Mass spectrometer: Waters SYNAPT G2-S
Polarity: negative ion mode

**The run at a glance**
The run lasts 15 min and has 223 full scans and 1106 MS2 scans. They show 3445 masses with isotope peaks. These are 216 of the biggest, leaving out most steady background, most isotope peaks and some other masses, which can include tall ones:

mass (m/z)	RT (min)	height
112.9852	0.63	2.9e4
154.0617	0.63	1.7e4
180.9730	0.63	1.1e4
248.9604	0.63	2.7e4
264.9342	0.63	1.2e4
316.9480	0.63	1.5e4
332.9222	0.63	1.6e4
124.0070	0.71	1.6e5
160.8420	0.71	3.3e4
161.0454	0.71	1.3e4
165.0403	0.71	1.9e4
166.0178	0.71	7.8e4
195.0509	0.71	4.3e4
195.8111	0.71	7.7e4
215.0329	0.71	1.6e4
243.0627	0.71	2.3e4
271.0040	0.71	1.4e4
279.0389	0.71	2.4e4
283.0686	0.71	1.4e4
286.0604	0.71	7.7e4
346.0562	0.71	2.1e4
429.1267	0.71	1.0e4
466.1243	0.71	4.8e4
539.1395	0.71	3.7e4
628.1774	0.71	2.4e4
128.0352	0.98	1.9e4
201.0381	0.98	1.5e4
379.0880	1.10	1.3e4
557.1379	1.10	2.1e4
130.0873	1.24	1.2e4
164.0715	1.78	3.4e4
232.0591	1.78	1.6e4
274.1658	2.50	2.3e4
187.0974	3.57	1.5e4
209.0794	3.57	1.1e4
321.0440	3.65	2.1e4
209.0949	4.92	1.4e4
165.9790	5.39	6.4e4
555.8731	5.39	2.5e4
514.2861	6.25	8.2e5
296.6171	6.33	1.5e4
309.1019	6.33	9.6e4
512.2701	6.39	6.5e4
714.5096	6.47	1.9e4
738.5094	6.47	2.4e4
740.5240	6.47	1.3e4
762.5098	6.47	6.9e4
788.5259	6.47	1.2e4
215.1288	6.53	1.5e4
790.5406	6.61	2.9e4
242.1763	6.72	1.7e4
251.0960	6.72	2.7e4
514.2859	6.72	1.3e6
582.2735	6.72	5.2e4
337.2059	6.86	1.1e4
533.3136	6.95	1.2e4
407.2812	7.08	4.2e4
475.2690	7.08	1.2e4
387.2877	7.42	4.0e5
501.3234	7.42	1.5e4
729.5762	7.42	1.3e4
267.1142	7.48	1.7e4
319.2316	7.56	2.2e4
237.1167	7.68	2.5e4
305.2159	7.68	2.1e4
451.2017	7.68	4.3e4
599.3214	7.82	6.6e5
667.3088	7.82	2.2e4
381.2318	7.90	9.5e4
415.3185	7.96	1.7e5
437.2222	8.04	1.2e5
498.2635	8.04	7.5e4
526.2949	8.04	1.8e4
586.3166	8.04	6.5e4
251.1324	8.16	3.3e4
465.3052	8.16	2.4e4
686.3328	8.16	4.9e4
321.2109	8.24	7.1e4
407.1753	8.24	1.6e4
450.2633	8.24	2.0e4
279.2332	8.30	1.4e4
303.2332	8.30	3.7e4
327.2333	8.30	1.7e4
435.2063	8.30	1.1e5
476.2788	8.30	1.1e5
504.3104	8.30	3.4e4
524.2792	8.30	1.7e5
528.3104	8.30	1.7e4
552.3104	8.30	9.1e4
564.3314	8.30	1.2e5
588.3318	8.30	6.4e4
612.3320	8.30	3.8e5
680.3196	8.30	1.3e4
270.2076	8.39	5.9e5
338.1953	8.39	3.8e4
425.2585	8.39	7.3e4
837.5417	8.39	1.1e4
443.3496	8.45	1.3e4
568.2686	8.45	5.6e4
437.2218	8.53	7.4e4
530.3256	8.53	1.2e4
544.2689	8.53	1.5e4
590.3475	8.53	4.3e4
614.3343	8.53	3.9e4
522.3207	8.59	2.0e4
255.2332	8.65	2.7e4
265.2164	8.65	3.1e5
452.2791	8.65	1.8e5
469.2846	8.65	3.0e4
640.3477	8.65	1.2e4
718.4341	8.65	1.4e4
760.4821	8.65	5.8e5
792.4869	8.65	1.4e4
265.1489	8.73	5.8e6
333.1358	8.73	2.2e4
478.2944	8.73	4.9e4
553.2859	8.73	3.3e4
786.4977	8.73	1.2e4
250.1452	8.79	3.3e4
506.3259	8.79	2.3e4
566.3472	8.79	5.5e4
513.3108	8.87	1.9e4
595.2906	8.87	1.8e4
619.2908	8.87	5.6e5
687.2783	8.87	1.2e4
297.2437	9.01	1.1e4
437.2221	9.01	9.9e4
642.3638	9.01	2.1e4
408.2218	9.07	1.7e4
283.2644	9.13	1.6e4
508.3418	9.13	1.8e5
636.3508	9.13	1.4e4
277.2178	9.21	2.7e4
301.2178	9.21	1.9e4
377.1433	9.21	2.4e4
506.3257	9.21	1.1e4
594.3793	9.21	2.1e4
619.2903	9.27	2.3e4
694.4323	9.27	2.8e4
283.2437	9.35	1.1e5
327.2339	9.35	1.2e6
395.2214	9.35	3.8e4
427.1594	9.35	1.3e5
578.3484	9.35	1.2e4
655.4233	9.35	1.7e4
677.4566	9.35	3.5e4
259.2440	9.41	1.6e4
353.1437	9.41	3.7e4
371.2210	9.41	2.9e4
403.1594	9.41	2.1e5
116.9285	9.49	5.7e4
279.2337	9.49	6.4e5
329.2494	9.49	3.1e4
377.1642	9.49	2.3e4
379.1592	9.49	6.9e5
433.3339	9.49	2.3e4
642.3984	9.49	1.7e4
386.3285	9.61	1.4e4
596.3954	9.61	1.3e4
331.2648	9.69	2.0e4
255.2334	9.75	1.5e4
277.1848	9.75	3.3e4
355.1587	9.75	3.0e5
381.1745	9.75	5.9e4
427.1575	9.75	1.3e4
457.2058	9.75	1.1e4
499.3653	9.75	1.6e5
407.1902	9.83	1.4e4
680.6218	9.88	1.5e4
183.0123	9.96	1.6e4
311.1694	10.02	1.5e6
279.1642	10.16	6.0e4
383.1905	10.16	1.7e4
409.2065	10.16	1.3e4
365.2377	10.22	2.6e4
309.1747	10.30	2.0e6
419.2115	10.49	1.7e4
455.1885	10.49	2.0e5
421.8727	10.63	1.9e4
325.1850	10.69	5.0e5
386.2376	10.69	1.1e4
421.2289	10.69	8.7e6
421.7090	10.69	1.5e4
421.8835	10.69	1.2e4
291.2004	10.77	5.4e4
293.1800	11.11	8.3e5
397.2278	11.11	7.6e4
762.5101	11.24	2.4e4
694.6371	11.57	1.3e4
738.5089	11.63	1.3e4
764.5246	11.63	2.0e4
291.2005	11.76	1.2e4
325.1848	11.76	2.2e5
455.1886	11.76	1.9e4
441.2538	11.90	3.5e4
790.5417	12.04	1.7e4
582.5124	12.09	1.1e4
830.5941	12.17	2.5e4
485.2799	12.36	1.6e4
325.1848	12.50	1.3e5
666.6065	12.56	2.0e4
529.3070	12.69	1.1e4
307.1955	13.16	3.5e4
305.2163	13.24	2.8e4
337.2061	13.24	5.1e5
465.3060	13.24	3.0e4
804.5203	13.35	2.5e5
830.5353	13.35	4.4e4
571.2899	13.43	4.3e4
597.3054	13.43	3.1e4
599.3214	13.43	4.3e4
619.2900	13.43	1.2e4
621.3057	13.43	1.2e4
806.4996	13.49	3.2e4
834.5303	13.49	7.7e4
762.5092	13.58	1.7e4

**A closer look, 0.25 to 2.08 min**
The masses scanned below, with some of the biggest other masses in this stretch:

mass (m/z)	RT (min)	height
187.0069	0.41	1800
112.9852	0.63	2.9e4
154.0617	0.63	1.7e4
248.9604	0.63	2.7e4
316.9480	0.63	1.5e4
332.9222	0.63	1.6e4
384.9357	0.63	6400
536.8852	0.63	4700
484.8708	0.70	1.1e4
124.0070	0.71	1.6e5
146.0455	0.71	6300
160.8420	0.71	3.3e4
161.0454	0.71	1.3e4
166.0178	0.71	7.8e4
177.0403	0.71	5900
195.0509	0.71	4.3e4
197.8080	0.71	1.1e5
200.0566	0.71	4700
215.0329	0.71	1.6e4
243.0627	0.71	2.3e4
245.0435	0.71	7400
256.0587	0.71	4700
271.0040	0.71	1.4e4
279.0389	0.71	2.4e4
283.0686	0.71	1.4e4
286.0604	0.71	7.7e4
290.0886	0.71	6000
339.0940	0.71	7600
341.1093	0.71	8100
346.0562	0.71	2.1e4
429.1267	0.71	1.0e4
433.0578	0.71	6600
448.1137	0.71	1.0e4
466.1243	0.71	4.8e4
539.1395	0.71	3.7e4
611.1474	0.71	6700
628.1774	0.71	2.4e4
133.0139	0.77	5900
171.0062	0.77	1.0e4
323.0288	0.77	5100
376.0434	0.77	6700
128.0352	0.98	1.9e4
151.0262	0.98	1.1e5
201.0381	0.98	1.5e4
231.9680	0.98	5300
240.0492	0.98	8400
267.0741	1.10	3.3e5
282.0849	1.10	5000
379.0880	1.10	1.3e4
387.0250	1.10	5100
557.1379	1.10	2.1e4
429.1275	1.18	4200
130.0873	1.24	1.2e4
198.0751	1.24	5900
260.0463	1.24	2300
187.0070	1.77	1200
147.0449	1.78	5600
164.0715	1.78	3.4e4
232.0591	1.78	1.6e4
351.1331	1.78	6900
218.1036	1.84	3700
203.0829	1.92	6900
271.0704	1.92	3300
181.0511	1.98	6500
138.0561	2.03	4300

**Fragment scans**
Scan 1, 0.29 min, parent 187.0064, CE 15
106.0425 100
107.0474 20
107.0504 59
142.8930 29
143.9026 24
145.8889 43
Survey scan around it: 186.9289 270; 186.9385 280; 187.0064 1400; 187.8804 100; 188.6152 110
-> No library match. Formula: undetermined. Precursor loses SO3 to 107.0504.

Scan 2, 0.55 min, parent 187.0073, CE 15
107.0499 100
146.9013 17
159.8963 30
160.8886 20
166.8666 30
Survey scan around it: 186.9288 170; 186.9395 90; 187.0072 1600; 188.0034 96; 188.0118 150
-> Ion C7H7O4S-, likely [M-H]- of C7H8O4S; structure open. (p = 0.92).
Peaks:
  107.0499: C7H7O-
Possible structures for C7H8O4S [M-H]- (probability):
  p-Cresol sulfate, Cc1ccc(OS(=O)(=O)O)cc1, p=0.34
  o-cresol sulfate, Cc1ccccc1OS(=O)(=O)O, p=0.06
  (2,5-dihydroxyphenyl)methanesulfinic acid, O=S(O)Cc1cc(O)ccc1O, p=0.04
  other, p=0.56

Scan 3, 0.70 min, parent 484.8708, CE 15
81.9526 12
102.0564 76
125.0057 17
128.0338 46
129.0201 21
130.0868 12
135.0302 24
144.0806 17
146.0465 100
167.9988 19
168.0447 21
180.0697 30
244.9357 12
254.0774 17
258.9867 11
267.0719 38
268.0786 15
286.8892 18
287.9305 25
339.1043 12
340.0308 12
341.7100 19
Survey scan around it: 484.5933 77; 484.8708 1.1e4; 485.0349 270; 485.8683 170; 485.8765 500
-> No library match. Formula: undetermined.

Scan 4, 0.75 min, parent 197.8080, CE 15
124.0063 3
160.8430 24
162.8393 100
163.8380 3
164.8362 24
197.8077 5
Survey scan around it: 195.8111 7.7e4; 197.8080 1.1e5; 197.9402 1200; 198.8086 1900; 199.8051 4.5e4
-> Likely inorganic or metal-containing ion. (p = 0.80)

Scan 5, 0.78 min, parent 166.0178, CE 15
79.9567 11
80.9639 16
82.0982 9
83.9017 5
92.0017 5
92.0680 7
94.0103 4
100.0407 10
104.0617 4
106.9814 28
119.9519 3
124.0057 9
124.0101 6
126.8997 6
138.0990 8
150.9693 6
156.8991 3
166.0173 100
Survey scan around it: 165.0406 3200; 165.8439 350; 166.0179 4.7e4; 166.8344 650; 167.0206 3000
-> [M-H]- of C4H9NO4S; best candidate, uncertain: N-Acetyltaurine, CC(=O)NCCS(=O)(=O)O.

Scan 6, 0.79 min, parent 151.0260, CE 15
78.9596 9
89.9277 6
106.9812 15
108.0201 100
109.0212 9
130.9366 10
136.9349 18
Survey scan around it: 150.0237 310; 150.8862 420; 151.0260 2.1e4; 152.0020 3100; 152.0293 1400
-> Ion C5H3N4O2-, likely [M-H]- of C5H4N4O2; structure open. This scan alone may not settle the call. (p = 0.82).
Peaks:
  108.0201: C4H2N3O-
Possible structures for C5H4N4O2 [M-H]- (probability):
  Oxypurinol, O=c1nc2[nH][nH]cc-2c(=O)[nH]1, p=0.31
  other, p=0.69

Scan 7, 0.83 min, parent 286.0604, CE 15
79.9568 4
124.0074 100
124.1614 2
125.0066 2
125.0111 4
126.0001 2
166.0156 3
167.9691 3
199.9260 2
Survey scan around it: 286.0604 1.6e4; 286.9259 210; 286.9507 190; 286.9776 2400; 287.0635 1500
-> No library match. Tentative formulas, best first: C8H16NO8S- 0.31. Precursor loses C6H10O5 to 124.0074.

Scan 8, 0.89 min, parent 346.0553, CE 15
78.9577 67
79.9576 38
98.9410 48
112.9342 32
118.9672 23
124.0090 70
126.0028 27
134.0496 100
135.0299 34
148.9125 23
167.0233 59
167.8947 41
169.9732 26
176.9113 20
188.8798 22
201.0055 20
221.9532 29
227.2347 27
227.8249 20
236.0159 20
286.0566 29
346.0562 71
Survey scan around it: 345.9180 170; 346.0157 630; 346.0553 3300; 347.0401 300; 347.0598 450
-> Tentative composition C10H13N5O7P-. This scan alone may not settle the call.

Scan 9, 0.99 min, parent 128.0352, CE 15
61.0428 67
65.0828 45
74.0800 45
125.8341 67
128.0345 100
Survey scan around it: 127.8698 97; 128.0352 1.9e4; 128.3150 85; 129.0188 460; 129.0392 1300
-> Tentative composition C5H6NO3-. Some main peaks are unassigned, so the spectrum may be mixed.

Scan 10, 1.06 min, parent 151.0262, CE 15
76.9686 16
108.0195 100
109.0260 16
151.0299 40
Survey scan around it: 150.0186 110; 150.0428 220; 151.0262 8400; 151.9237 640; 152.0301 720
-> Ion C5H3N4O2-, likely [M-H]- of C5H4N4O2; structure open. This scan alone may not settle the call. (p = 0.82).
Peaks:
  108.0195: C4H2N3O-
Possible structures for C5H4N4O2 [M-H]- (probability):
  Oxypurinol, O=c1nc2[nH][nH]cc-2c(=O)[nH]1, p=0.31
  other, p=0.69

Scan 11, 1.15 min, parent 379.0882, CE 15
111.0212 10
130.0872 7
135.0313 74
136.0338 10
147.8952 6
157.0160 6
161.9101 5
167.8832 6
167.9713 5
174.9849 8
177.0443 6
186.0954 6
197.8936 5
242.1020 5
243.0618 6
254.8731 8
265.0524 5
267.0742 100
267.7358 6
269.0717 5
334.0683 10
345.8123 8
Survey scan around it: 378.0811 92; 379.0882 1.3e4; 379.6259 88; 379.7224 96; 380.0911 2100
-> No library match. Formula: undetermined.

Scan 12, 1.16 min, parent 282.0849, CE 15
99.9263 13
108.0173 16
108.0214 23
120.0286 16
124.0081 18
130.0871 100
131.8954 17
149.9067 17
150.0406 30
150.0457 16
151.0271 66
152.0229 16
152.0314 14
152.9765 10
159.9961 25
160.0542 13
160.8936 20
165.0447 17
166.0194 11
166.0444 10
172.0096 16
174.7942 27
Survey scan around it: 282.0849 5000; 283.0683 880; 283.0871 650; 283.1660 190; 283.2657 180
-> Tentative composition C10H12N5O5-.

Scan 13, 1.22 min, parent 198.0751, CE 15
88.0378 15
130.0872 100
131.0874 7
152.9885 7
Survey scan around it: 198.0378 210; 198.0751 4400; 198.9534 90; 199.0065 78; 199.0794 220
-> Tentative composition C7H13NNaO4-. Another ion of the same compound would help confirm this. (p = 0.80).
Peaks:
  130.0872: C6H12NO2-

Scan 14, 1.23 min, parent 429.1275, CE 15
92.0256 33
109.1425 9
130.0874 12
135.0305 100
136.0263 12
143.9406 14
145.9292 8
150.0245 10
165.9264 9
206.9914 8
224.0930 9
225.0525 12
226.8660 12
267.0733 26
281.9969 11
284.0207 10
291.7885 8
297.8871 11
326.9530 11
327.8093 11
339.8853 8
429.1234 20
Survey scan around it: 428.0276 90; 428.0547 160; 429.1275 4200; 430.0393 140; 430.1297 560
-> Tentative composition C16H21N4O10-. (p = 0.58).
Peaks:
  429.1234: C16H21N4O10- precursor
  267.0733: C10H11N4O5-
  225.0525: C9H9N2O5-
  224.0930: C11H14NO4-
  136.0263: C3H6NO5-
  130.0874: C6H12NO2-
  92.0256: C4H2N3-
Possible structures for C16H22N4O10 [M-H]- (probability):
  O=c1[nH]cnc2c1ncn2C1OC(CO)C(OC2OC(CO)C(O)C(O)C2O)C1O, p=0.14
  O=c1[nH]cnc2c1ncn2C1(C2OC(CO)C(O)C(O)C2O)OC(CO)C(O)C1O, p=0.08
  O=c1[nH]cnc2c1ncn2C1OC(CO)C(O)C1OC1OC(CO)C(O)C(O)C1O, p=0.05
  other, p=0.73

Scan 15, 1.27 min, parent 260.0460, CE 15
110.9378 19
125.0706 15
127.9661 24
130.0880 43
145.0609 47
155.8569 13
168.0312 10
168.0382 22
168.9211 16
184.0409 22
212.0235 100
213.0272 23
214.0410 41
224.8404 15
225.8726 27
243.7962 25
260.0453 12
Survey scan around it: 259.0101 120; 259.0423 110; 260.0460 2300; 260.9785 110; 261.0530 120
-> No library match. Formula: undetermined. Precursor loses CH2O2 to 214.0410.

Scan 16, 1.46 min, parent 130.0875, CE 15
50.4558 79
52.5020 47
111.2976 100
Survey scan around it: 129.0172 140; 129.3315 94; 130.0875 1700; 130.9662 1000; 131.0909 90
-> Tentative composition C6H12NO2-. This scan alone may not settle the call. Some main peaks are unassigned, so the spectrum may be mixed.

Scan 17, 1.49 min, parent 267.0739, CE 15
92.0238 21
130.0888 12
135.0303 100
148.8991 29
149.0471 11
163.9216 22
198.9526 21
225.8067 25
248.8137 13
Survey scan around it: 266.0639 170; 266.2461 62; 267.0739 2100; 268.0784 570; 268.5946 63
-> Ion C10H11N4O5-, likely [M-H]- of C10H12N4O5; structure open.

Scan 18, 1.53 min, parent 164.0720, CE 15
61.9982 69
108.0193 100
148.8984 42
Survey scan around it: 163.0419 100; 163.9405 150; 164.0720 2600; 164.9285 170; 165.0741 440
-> Tentative composition C9H10NO2-. Some main peaks are unassigned, so the spectrum may be mixed.

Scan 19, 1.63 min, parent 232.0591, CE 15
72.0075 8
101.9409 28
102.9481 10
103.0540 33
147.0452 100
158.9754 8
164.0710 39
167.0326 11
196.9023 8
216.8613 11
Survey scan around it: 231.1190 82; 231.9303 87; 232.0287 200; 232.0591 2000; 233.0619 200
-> Comes out with scan 18, and together they fit one molecule, C9H11NO2, as [M-H]- there and [M-H+HCOONa]- here. The ion is then C10H11NNaO4-.
Peaks:
  167.0326: C6H8NaO4-
  164.0710: C9H10NO2-
  147.0452: C9H7O2-

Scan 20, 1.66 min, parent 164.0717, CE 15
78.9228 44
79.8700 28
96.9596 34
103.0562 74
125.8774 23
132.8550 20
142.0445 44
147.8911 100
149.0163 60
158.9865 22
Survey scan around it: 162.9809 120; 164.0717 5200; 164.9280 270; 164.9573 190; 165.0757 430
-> Tentative composition C9H10NO2-. This scan alone may not settle the call. Some main peaks are unassigned, so the spectrum may be mixed.

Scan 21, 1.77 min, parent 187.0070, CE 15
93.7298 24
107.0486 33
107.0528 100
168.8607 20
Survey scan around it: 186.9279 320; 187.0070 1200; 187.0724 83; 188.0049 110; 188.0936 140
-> Ion formula C7H7O4S-; adduct and structure open. This scan alone may not settle the call. Some main peaks are unassigned, so the spectrum may be mixed. The spectrum may be mixed.

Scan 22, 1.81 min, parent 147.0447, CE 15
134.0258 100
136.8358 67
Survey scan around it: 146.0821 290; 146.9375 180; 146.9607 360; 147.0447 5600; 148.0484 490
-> Tentative composition C9H7O2-. May be an in-source fragment. Some main peaks are unassigned, so the spectrum may be mixed.

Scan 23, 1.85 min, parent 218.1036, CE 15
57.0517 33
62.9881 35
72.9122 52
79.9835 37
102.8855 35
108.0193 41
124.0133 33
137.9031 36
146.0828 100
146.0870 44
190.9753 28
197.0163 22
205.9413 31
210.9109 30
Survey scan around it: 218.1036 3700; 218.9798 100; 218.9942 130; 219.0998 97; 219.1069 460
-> Ion C9H16NO5-, likely [M-H]- of C9H17NO5; structure open. Some main peaks are unassigned, so the spectrum may be mixed.

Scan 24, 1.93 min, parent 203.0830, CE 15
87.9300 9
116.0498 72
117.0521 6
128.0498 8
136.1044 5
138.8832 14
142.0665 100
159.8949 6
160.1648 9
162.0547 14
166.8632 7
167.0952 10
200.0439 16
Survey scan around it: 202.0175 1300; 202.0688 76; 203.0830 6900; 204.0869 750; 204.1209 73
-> Ion C11H11N2O2-, likely [M-H]- of C11H12N2O2; structure open. This scan alone may not settle the call. (p = 0.85).
Peaks:
  142.0665: C10H8N-
  128.0498: C9H6N-
  116.0498: C8H6N-
Possible structures for C11H12N2O2 [M-H]- (probability):
  Tryptophan, NC(Cc1c[nH]c2ccccc12)C(=O)O, p=0.26
  other, p=0.74

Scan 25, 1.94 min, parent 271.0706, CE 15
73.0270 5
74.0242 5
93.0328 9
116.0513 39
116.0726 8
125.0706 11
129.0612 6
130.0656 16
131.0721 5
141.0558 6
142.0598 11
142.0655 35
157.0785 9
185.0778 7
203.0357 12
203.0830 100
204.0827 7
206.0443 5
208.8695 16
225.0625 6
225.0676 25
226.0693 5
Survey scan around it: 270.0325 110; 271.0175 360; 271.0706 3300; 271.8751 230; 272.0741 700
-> Elutes with scan 24, and the two masses fit one molecule, C11H12N2O2, as [M-H]- there and [M-H+HCOONa]- here. So this ion is probably C12H12N2NaO4-.
Peaks:
  206.0443: C8H9NNaO4-
  203.0830: C11H11N2O2-
  203.0357: C11H7O4-
  142.0655: C10H8N-
  141.0558: C7H9O3-
  130.0656: C9H8N-
  116.0513: C8H6N-
  93.0328: C4H6NaO-
  74.0242: C2H4NO2-

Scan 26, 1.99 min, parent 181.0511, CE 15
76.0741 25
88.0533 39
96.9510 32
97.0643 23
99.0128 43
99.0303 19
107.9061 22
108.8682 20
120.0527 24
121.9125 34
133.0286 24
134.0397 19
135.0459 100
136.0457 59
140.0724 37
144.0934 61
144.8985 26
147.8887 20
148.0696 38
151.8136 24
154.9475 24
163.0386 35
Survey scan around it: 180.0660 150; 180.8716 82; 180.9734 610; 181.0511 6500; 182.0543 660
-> Ion formula C9H9O4-; adduct and structure open. Some main peaks are unassigned, so the spectrum may be mixed.

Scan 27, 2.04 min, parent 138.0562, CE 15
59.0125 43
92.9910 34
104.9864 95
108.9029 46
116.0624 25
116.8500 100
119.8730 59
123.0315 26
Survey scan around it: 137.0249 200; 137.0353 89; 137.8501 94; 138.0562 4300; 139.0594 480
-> Tentative composition C7H8NO2-. Some main peaks are unassigned, so the spectrum may be mixed.

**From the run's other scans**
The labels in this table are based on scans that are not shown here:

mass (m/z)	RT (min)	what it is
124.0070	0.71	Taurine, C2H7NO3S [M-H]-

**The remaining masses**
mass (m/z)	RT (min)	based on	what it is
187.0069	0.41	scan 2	probably C7H8O4S [M-H]-
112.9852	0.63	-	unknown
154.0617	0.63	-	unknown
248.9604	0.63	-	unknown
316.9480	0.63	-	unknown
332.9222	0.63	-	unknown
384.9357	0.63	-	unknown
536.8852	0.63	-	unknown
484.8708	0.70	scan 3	unknown
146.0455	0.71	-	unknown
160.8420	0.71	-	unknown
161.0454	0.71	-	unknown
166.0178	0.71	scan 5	tentatively N-Acetyltaurine, C4H9NO4S [M-H]-
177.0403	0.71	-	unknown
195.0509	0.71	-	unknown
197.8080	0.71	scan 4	probably an inorganic or metal-containing ion
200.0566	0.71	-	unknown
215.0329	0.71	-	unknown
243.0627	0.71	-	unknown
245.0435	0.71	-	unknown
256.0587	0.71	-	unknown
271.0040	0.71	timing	probably [2M+Na-2H]- of the molecule that gives 124.0070 (Taurine)
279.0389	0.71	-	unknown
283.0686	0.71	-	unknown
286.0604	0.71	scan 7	unknown
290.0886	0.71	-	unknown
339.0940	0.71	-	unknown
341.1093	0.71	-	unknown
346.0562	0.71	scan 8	tentatively C10H13N5O7P-
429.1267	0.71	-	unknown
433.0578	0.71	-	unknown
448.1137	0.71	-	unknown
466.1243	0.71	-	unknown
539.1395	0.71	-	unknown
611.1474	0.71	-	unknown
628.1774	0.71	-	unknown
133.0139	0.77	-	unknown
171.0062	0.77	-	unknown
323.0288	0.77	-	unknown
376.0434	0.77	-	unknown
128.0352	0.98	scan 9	tentatively C5H6NO3- (the spectrum may be mixed)
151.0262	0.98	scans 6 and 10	probably C5H4N4O2 [M-H]-
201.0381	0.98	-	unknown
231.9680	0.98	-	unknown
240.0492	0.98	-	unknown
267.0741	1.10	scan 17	probably C10H12N4O5 [M-H]-
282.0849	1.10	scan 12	tentatively C10H12N5O5-
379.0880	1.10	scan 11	unknown
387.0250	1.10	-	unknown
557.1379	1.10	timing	probably [2M+Na-2H]- of the molecule that gives 267.0741 (C10H12N4O5)
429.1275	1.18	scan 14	tentatively C16H21N4O10-
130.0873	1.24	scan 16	tentatively C6H12NO2- (the spectrum may be mixed)
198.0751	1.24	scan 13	tentatively C7H13NNaO4-
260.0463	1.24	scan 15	unknown
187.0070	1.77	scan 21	probably C7H7O4S- (the spectrum may be mixed)
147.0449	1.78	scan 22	tentatively C9H7O2- (the spectrum may be mixed)
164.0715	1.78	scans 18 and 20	tentatively C9H10NO2- (the spectrum may be mixed), which with 232.0591 and 351.1331 fits [M-H]- of C9H11NO2
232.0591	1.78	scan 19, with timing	probably [M-H+HCOONa]- of the molecule that gives 164.0715 (tentatively C9H11NO2)
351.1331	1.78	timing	probably [2M+Na-2H]- of the molecule that gives 164.0715 (tentatively C9H11NO2)
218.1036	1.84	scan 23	probably C9H17NO5 [M-H]- (the spectrum may be mixed)
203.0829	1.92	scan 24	probably C11H12N2O2 [M-H]-
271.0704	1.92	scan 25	tentatively C12H12N2NaO4-
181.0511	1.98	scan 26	probably C9H9O4- (the spectrum may be mixed)
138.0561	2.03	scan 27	tentatively C7H8NO2- (the spectrum may be mixed)

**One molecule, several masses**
- At 0.71 min, 2 masses probably come from one molecule, Taurine (C2H7NO3S): 124.0070 [M-H]- and 271.0040 [2M+Na-2H]-.
- At 1.10 min, 2 masses probably come from one molecule, C10H12N4O5: 267.0741 [M-H]- and 557.1379 [2M+Na-2H]-.
- At 1.78 min, 3 masses probably come from one molecule, C9H11NO2: 164.0715 [M-H]-, 232.0591 [M-H+HCOONa]- and 351.1331 [2M+Na-2H]-.